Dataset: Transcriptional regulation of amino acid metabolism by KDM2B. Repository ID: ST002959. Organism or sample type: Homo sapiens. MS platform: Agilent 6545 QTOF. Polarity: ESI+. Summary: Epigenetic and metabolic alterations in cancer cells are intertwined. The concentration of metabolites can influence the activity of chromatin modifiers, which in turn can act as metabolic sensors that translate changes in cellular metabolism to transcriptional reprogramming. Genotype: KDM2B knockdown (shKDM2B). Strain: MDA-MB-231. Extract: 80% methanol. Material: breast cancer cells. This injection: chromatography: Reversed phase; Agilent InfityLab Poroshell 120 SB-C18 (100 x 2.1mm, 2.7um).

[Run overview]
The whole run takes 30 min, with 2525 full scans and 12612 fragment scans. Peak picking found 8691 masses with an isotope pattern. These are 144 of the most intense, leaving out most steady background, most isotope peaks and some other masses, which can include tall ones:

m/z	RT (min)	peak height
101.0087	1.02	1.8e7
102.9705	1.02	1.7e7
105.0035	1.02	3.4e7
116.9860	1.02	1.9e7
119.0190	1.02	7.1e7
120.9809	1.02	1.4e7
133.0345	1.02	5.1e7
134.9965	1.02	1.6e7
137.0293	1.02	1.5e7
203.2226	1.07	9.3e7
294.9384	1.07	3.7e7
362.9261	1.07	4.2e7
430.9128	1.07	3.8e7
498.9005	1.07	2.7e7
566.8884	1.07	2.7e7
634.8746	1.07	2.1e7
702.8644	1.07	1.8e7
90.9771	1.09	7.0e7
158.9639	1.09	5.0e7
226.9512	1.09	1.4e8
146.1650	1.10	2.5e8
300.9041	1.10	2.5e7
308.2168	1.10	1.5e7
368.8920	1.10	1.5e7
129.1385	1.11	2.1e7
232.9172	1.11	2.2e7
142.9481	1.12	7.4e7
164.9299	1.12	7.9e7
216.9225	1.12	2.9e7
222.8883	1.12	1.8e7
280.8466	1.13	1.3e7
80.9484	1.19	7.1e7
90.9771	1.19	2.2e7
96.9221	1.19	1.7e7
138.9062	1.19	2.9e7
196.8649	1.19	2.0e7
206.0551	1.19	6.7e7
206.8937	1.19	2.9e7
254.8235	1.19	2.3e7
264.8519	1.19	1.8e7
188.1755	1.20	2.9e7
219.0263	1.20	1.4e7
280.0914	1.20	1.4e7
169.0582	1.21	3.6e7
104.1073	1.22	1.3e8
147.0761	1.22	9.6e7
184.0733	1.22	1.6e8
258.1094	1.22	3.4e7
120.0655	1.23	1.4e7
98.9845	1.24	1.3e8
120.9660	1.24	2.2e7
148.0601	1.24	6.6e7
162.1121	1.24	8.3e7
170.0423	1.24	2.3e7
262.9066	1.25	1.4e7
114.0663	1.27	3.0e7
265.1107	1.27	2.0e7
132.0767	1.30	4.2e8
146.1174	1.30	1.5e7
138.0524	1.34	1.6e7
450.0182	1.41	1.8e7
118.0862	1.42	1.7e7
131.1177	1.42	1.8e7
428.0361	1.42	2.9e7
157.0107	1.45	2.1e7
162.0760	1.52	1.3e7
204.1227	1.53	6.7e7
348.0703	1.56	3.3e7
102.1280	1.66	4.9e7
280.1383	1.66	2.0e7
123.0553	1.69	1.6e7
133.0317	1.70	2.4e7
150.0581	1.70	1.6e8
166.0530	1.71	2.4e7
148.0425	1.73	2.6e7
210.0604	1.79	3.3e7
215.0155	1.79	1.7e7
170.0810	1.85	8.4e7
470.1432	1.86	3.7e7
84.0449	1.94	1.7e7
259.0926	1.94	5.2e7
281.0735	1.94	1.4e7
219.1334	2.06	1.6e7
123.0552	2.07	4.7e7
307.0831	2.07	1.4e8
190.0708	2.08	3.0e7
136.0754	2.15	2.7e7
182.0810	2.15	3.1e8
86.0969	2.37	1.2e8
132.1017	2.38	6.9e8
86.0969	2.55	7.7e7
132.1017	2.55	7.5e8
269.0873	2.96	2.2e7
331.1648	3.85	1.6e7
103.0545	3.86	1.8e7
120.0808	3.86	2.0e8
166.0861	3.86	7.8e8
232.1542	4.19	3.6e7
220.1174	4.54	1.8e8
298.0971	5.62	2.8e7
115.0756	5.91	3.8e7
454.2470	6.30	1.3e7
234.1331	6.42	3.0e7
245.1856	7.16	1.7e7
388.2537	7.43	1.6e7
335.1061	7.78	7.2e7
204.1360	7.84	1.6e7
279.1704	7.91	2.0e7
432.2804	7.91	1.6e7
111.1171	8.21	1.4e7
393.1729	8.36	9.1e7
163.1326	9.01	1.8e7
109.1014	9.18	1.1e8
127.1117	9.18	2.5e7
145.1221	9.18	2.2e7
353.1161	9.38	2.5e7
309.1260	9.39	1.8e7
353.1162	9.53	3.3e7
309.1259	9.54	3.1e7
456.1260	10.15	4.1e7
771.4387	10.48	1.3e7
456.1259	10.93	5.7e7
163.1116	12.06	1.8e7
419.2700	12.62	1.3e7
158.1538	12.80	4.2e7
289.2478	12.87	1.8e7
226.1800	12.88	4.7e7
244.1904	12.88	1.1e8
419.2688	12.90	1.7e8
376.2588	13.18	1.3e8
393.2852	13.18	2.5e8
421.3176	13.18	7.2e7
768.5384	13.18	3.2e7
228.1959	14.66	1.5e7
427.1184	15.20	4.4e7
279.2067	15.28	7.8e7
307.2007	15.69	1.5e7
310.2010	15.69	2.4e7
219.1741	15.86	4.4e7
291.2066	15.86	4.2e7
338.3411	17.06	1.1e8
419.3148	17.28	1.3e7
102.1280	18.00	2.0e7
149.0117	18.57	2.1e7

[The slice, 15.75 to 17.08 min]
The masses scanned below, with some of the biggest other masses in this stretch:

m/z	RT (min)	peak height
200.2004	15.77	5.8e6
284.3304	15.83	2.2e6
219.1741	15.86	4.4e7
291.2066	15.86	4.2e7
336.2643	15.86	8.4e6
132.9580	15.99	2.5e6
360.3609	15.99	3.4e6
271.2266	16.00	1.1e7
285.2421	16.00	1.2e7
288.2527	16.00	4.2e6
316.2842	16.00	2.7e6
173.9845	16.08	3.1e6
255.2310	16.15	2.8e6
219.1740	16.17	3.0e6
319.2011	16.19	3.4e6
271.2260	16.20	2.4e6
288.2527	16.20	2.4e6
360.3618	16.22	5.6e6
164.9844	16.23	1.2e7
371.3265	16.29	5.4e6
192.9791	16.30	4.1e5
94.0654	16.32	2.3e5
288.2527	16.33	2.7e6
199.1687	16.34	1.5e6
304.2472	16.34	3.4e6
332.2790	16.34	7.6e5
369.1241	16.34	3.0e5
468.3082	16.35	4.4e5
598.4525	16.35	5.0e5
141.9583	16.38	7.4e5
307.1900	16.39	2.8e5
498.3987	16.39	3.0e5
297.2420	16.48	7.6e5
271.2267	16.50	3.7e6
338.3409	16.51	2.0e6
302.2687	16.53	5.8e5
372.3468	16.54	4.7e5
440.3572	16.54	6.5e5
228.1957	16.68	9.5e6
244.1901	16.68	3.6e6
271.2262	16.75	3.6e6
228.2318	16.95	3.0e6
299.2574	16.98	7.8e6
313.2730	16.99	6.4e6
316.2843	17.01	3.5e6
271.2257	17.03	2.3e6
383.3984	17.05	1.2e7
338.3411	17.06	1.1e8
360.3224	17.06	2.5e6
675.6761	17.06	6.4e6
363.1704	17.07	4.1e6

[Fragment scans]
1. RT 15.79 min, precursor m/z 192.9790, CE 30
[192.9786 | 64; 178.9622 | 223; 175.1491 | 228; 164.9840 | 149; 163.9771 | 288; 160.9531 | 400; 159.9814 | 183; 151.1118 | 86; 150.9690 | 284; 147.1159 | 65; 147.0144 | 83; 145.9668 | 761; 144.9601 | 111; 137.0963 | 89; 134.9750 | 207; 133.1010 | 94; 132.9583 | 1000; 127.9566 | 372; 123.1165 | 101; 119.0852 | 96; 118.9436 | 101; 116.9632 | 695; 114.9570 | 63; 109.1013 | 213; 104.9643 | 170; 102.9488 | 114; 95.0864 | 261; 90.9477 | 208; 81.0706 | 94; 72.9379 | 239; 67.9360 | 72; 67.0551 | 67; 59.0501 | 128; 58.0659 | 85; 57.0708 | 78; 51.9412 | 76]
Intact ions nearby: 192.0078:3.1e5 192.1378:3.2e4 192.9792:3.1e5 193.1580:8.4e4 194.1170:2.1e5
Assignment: Likely inorganic or metal-containing ion. Estimated probability 0.80.

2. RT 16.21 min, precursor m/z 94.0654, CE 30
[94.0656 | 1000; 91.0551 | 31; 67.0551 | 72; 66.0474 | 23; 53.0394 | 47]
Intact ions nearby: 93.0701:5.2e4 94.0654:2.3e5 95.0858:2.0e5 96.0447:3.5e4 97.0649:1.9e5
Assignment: Best ion formula, uncertain: C6H8N+. Estimated probability 0.54.
Peak formulas, by exact mass: 53.0394: C4H5+ (loss of C2H3N); 67.0551: C5H7+ (loss of HCN); 94.0656: precursor

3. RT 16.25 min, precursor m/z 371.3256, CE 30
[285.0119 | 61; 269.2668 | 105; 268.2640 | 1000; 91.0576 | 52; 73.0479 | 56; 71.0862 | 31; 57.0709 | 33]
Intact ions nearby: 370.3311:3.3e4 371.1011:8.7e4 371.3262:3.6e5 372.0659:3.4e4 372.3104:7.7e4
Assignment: Ion formula C21H43N2O3+; adduct and structure open. Estimated probability 1.00.
Peak formulas, by exact mass: 268.2640: C17H34NO+

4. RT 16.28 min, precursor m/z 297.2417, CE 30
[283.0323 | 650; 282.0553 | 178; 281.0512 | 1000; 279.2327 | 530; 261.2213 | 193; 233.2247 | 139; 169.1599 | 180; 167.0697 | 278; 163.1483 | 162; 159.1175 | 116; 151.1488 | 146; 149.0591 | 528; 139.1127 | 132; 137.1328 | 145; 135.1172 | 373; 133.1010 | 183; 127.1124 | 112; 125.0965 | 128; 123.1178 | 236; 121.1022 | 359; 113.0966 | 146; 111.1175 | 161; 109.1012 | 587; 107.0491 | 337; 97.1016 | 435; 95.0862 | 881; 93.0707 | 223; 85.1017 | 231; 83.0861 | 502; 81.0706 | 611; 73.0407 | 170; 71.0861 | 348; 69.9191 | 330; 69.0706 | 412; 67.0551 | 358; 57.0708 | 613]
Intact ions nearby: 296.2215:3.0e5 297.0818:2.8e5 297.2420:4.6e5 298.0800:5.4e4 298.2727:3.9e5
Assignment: Ion formula C18H33O3+; adduct and structure open. Estimated probability 0.99.
Peak formulas, by exact mass: 57.0708: C4H9+; 67.0551: C5H7+; 69.0706: C5H9+; 71.0861: C5H11+; 81.0706: C6H9+; 83.0861: C6H11+; 85.1017: C6H13+; 93.0707: C7H9+; 95.0862: C7H11+; 97.1016: C7H13+; 107.0491: C7H7O+; 109.1012: C8H13+; 111.1175: C8H15+; 113.0966: C7H13O+; 121.1022: C9H13+; 123.1178: C9H15+; 125.0965: C8H13O+; 127.1124: C8H15O+; 133.1010: C10H13+; 135.1172: C10H15+; 137.1328: C10H17+; 139.1127: C9H15O+; 151.1488: C11H19+; 159.1175: C12H15+; 163.1483: C12H19+; 169.1599: C11H21O+; 261.2213: C18H29O+ (loss of 2 H2O); 279.2327: C18H31O2+ (loss of H2O)

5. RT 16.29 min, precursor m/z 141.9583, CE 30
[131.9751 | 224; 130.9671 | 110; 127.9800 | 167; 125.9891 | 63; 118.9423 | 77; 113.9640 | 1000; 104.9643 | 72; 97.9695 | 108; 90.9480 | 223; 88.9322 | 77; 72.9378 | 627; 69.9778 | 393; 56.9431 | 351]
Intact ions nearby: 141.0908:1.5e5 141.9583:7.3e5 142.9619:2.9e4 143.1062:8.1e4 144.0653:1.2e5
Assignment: Likely inorganic or metal-containing ion. Estimated probability 0.80.

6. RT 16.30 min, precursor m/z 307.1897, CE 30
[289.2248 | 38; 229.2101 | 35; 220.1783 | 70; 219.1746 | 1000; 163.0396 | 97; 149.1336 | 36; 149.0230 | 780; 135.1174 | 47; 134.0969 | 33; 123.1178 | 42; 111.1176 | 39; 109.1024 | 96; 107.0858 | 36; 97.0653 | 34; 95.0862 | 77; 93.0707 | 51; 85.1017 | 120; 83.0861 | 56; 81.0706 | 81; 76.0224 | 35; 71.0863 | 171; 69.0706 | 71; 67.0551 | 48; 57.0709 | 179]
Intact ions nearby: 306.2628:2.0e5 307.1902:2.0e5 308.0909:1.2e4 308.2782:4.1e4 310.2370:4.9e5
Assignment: C18H27O4+; most likely C18H26O4 as [M+H]+. No structure assigned. Estimated probability 0.71. Class: Benzene and substituted derivatives.
Peak formulas, by exact mass: 57.0709: C4H9+; 67.0551: C5H7+; 69.0706: C5H9+; 71.0863: C5H11+; 81.0706: C6H9+; 83.0861: C6H11+; 85.1017: C6H13+; 93.0707: C7H9+; 95.0862: C7H11+; 109.1024: C8H13+; 123.1178: C9H15+; 135.1174: C10H15+; 149.0230: C8H5O3+; 163.0396: C9H7O3+; 219.1746: C15H23O+ (loss of C3H4O3)

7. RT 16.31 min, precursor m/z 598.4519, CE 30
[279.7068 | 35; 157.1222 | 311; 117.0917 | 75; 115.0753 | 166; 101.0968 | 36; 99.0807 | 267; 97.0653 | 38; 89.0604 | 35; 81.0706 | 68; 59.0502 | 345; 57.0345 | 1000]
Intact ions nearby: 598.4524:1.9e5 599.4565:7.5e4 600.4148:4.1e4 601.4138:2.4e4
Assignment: C30H64NO10+; most likely C30H60O10 as [M+NH4]+. No structure assigned. Estimated probability 0.95. Class: Organooxygen compounds.
Peak formulas, by exact mass: 57.0345: C3H5O+; 59.0502: C3H7O+; 81.0706: C6H9+; 99.0807: C6H11O+; 115.0753: C6H11O2+; 117.0917: C6H13O2+; 157.1222: C9H17O2+
Ranked candidates for C30H60O10 [M+NH4]+: C=CCOCC(C)OCC(C)OCC(C)OCC(C)OCC(C)OCC(C)OCC(C)OCC(C)OCC(C)O (in silico): 18%; C=CCOC(C)COC(C)COC(C)COC(C)COC(C)COC(C)COC(C)COC(C)COC(C)CO (in silico): 5%; not listed: 77%

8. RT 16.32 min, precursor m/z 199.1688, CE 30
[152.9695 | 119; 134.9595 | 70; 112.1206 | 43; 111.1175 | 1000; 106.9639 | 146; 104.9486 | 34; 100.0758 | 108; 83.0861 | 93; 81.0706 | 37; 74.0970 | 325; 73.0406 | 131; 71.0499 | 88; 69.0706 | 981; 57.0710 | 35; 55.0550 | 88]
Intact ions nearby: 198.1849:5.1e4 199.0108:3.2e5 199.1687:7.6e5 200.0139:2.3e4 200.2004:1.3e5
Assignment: C12H23O2+; most likely C12H22O2 as [M+H]+. No structure assigned. Estimated probability 0.87.
Peak formulas, by exact mass: 55.0550: C4H7+; 69.0706: C5H9+; 71.0499: C4H7O+; 83.0861: C6H11+; 111.1175: C8H15+ (loss of C4H8O2)

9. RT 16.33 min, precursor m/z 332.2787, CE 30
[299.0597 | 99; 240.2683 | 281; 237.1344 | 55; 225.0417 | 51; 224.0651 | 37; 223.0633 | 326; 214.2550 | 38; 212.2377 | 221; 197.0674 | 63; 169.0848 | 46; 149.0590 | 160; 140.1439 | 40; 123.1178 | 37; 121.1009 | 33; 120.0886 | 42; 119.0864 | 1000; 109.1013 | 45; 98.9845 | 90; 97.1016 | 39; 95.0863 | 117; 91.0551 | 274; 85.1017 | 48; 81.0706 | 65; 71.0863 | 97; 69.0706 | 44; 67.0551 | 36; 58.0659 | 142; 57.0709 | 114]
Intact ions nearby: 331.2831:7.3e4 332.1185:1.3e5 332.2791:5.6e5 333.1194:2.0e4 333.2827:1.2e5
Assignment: Best ion formula, uncertain: C18H38NO4+. Another ion of the same compound would help confirm this. Estimated probability 0.82.
Peak formulas, by exact mass: 57.0709: C4H9+; 58.0659: C3H8N+; 69.0706: C5H9+; 71.0863: C5H11+; 81.0706: C6H9+; 85.1017: C6H13+; 91.0551: C7H7+; 95.0863: C7H11+; 109.1013: C8H13+; 119.0864: C9H11+; 140.1439: C9H18N+; 212.2377: C14H30N+

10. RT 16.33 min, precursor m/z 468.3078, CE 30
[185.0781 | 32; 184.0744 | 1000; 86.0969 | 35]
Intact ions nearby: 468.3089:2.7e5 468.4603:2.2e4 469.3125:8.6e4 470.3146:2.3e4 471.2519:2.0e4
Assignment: Ion formula C22H47NO7P+; adduct and structure open. Estimated probability 1.00. Class: Glycerophospholipids.
Peak formulas, by exact mass: 184.0744: C5H15NO4P+

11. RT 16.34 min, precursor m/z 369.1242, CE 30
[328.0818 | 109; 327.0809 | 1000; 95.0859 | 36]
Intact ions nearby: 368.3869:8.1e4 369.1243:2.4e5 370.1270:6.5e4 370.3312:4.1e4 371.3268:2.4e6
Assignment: [M+H]+ of C21H21O4P; best candidate, uncertain: 2-Isopropylphenyl diphenyl phosphate, CC(C)c1ccccc1OP(=O)(Oc1ccccc1)Oc1ccccc1.

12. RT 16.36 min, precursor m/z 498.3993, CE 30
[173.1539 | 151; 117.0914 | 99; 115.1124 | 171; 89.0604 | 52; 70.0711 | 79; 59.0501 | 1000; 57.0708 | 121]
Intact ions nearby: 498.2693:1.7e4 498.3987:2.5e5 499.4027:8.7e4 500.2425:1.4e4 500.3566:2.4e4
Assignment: C25H56NO8+; most likely C25H52O8 as [M+NH4]+. No structure assigned. Estimated probability 0.95. Class: Organooxygen compounds.
Peak formulas, by exact mass: 57.0708: C4H9+; 59.0501: C3H7O+; 89.0604: C4H9O2+; 115.1124: C7H15O+; 117.0914: C6H13O2+; 173.1539: C10H21O2+
Ranked candidates for C25H52O8 [M+NH4]+: CCCCOCC(C)OCC(C)OCC(C)OCC(C)OCC(C)OCC(C)OCC(C)O: 25%; CCCCOC(C)COC(C)COC(C)COC(C)COC(C)COC(C)COC(C)CO: 7%; not listed: 68%

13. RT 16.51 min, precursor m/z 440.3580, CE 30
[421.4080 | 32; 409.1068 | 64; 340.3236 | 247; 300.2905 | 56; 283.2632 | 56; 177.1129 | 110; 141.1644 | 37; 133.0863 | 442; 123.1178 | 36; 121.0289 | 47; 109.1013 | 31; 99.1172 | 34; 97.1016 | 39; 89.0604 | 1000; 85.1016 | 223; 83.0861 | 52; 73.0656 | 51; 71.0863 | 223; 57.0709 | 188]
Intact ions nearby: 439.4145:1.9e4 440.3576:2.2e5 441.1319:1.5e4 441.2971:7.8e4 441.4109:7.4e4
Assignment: C22H50NO7+; most likely C22H46O7 as [M+NH4]+. No structure assigned. Estimated probability 0.83. Class: Organooxygen compounds.
Peak formulas, by exact mass: 57.0709: C4H9+; 71.0863: C5H11+; 73.0656: C4H9O+; 83.0861: C6H11+; 85.1016: C6H13+; 89.0604: C4H9O2+; 121.0289: C7H5O2+; 133.0863: C6H13O3+; 177.1129: C8H17O4+
Ranked candidates for C22H46O7 [M+NH4]+: CCCCCCCCCCOCCOCCOCCOCCOCCOCCO: 43%; not listed: 57%

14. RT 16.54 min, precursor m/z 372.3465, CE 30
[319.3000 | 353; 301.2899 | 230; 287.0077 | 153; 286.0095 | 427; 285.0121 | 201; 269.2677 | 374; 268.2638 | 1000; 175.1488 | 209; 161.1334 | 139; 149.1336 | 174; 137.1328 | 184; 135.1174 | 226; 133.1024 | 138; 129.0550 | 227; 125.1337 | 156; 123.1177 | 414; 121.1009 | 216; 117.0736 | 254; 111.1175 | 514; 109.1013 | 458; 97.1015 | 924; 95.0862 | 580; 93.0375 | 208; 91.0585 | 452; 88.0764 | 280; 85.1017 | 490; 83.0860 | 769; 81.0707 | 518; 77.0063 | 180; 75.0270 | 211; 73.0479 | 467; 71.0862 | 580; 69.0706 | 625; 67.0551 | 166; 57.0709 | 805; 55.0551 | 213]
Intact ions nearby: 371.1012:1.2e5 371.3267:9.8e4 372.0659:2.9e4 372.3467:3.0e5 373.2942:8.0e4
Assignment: Ion formula C22H46NO3+; adduct and structure open. Estimated probability 0.93.
Peak formulas, by exact mass: 55.0551: C4H7+; 57.0709: C4H9+; 67.0551: C5H7+; 69.0706: C5H9+; 71.0862: C5H11+; 81.0707: C6H9+; 83.0860: C6H11+; 85.1017: C6H13+; 95.0862: C7H11+; 97.1015: C7H13+; 109.1013: C8H13+; 111.1175: C8H15+; 121.1009: C9H13+; 123.1177: C9H15+; 125.1337: C9H17+; 129.0550: C6H9O3+; 133.1024: C10H13+; 135.1174: C10H15+; 137.1328: C10H17+; 149.1336: C11H17+; 161.1334: C12H17+; 175.1488: C13H19+; 268.2638: C17H34NO+; 301.2899: C22H37+; 319.3000: C22H39O+ (loss of 2 H2O + NH3)

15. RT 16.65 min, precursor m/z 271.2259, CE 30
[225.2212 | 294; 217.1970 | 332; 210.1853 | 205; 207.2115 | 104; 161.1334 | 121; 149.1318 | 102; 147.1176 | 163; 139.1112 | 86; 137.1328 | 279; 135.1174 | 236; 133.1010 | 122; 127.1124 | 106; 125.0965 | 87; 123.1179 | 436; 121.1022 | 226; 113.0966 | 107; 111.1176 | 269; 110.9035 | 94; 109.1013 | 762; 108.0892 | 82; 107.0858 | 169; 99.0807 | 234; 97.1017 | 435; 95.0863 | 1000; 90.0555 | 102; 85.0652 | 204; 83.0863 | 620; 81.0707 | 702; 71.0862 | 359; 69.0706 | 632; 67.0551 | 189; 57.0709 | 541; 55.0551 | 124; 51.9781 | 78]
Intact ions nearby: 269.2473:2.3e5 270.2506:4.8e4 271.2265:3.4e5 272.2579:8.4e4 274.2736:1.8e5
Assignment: C16H31O3+; most likely C16H30O3 as [M+H]+. No structure assigned. Estimated probability 0.91. Class: Fatty Acyls.
Peak formulas, by exact mass: 55.0551: C4H7+; 57.0709: C4H9+; 67.0551: C5H7+; 69.0706: C5H9+; 71.0862: C5H11+; 81.0707: C6H9+; 83.0863: C6H11+; 85.0652: C5H9O+; 95.0863: C7H11+; 97.1017: C7H13+; 99.0807: C6H11O+; 107.0858: C8H11+; 109.1013: C8H13+; 111.1176: C8H15+; 113.0966: C7H13O+; 121.1022: C9H13+; 123.1179: C9H15+; 125.0965: C8H13O+; 127.1124: C8H15O+; 133.1010: C10H13+; 135.1174: C10H15+; 137.1328: C10H17+; 147.1176: C11H15+; 207.2115: C15H27+ (loss of CH2O2 + H2O); 225.2212: C15H29O+ (loss of CH2O2)

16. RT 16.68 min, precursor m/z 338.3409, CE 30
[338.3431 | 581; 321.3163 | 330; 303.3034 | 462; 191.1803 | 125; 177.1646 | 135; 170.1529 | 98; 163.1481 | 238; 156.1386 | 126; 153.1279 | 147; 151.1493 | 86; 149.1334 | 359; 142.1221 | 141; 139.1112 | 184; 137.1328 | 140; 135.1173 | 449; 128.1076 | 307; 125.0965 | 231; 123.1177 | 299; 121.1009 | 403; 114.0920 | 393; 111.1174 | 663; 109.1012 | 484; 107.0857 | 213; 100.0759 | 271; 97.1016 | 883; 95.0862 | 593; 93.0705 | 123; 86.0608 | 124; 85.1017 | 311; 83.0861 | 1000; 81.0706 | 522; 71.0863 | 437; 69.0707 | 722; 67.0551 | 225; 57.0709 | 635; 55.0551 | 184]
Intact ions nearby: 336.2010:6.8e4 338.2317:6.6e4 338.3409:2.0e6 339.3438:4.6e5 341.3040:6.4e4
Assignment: FA 22:1 amide, C22H43NO, [M+H]+ (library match). Belongs to fatty acid amide.
Peak formulas, by exact mass: 57.0709: C4H9+; 67.0551: C5H7+; 69.0707: C5H9+; 71.0863: C5H11+; 81.0706: C6H9+; 83.0861: C6H11+; 85.1017: C6H13+; 86.0608: C4H8NO+; 93.0705: C7H9+; 95.0862: C7H11+; 97.1016: C7H13+; 100.0759: C5H10NO+; 107.0857: C8H11+; 109.1012: C8H13+; 111.1174: C8H15+; 114.0920: C6H12NO+; 121.1009: C9H13+; 123.1177: C9H15+; 125.0965: C8H13O+; 128.1076: C7H14NO+; 135.1173: C10H15+; 137.1328: C10H17+; 149.1334: C11H17+; 151.1493: C11H19+; 153.1279: C10H17O+; 156.1386: C9H18NO+; 163.1481: C12H19+; 177.1646: C13H21+; 321.3163: C22H41O+ (loss of NH3); 338.3431: precursor

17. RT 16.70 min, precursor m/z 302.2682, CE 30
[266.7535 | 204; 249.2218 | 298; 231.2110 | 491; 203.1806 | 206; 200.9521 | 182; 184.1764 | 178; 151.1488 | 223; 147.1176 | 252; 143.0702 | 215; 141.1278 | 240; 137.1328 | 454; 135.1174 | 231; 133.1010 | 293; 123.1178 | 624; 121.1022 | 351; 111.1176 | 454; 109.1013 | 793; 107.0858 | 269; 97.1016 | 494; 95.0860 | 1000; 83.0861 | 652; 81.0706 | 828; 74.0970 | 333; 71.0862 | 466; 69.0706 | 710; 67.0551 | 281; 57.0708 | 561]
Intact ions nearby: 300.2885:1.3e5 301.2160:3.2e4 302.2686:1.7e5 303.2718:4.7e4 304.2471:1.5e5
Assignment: Ion formula C17H36NO3+; adduct and structure open. Estimated probability 0.98.
Peak formulas, by exact mass: 57.0708: C4H9+; 67.0551: C5H7+; 69.0706: C5H9+; 71.0862: C5H11+; 81.0706: C6H9+; 83.0861: C6H11+; 95.0860: C7H11+; 97.1016: C7H13+; 107.0858: C8H11+; 109.1013: C8H13+; 111.1176: C8H15+; 121.1022: C9H13+; 123.1178: C9H15+; 133.1010: C10H13+; 135.1174: C10H15+; 137.1328: C10H17+; 141.1278: C9H17O+; 143.0702: C7H11O3+; 147.1176: C11H15+; 151.1488: C11H19+; 203.1806: C15H23+; 231.2110: C17H27+; 249.2218: C17H29O+ (loss of 2 H2O + NH3)

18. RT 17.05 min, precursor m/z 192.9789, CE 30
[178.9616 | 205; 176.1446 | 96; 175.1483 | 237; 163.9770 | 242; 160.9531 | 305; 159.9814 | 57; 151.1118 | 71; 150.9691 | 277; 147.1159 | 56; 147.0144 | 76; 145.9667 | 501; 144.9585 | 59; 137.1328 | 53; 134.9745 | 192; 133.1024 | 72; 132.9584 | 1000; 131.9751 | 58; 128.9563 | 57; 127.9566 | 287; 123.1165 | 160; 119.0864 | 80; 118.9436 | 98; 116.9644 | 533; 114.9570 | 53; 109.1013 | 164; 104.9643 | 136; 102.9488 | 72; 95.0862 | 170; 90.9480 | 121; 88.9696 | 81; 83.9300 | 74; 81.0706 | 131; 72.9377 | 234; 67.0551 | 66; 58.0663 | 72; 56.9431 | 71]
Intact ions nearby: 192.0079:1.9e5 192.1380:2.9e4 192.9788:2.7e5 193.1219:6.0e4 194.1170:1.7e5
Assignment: Likely inorganic or metal-containing ion. Estimated probability 0.80.

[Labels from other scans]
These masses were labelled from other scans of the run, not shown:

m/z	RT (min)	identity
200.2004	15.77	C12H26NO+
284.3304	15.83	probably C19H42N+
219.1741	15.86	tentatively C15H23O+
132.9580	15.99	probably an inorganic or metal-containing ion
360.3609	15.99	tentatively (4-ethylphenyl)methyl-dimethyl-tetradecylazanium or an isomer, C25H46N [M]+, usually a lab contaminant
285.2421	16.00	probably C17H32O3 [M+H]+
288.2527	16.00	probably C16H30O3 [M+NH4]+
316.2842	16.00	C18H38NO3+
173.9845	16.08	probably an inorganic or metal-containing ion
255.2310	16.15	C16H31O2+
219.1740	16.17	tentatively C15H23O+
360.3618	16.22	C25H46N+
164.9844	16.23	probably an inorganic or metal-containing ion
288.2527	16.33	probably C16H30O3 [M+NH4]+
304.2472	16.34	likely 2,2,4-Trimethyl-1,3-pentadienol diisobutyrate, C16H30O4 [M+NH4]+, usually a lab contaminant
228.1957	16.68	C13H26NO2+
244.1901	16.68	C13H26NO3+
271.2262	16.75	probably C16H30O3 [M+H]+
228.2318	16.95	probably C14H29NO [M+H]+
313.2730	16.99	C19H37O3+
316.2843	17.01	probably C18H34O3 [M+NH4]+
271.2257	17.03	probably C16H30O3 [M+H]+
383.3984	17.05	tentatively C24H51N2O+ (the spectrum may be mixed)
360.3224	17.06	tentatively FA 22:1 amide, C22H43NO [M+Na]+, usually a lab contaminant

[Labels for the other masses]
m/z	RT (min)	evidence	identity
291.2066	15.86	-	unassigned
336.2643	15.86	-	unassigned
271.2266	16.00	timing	probably [M+H]+ of the molecule that gives 288.2527 (C16H30O3)
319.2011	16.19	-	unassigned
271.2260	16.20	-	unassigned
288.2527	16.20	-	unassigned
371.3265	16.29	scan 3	C21H43N2O3+
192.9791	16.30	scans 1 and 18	probably an inorganic or metal-containing ion
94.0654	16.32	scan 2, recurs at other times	tentatively C6H8N+ (perhaps background, or a peak's tail)
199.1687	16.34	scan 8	probably C12H22O2 [M+H]+
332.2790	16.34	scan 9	tentatively C18H38NO4+
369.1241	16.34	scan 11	tentatively 2-Isopropylphenyl diphenyl phosphate, C21H21O4P [M+H]+, usually a lab contaminant
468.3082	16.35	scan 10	C22H47NO7P+
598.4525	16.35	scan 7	probably C30H60O10 [M+NH4]+
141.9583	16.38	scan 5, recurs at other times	probably an inorganic or metal-containing ion (perhaps background, or a peak's tail)
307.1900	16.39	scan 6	probably C18H26O4 [M+H]+
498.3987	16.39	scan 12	probably C25H52O8 [M+NH4]+
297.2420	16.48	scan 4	C18H33O3+
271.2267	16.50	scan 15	probably C16H30O3 [M+H]+
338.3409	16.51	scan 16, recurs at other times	putatively FA 22:1 amide, C22H43NO [M+H]+, usually a lab contaminant (perhaps background, or a peak's tail)
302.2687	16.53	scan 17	C17H36NO3+
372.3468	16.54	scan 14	C22H46NO3+
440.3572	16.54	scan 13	probably C22H46O7 [M+NH4]+
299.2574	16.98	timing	probably [M+H]+ of the molecule that gives 316.2843 (C18H34O3)
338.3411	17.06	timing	probably [M+H]+ of the molecule that gives 360.3224 (tentatively FA 22:1 amide), usually a lab contaminant
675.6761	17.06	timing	probably [2M+H]+ of the molecule that gives 360.3224 (tentatively FA 22:1 amide), usually a lab contaminant
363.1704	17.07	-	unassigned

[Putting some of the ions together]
- At 16.00 min, 2 masses probably come from one molecule, C16H30O3: 288.2527 [M+NH4]+ and 271.2266 [M+H]+.
- At 17.01 min, 2 masses probably come from one molecule, C18H34O3: 316.2843 [M+NH4]+ and 299.2574 [M+H]+.
- At 17.06 min, 3 masses probably come from one molecule, tentatively FA 22:1 amide (C22H43NO), usually a lab contaminant: 360.3224 [M+Na]+, 338.3411 [M+H]+ and 675.6761 [2M+H]+.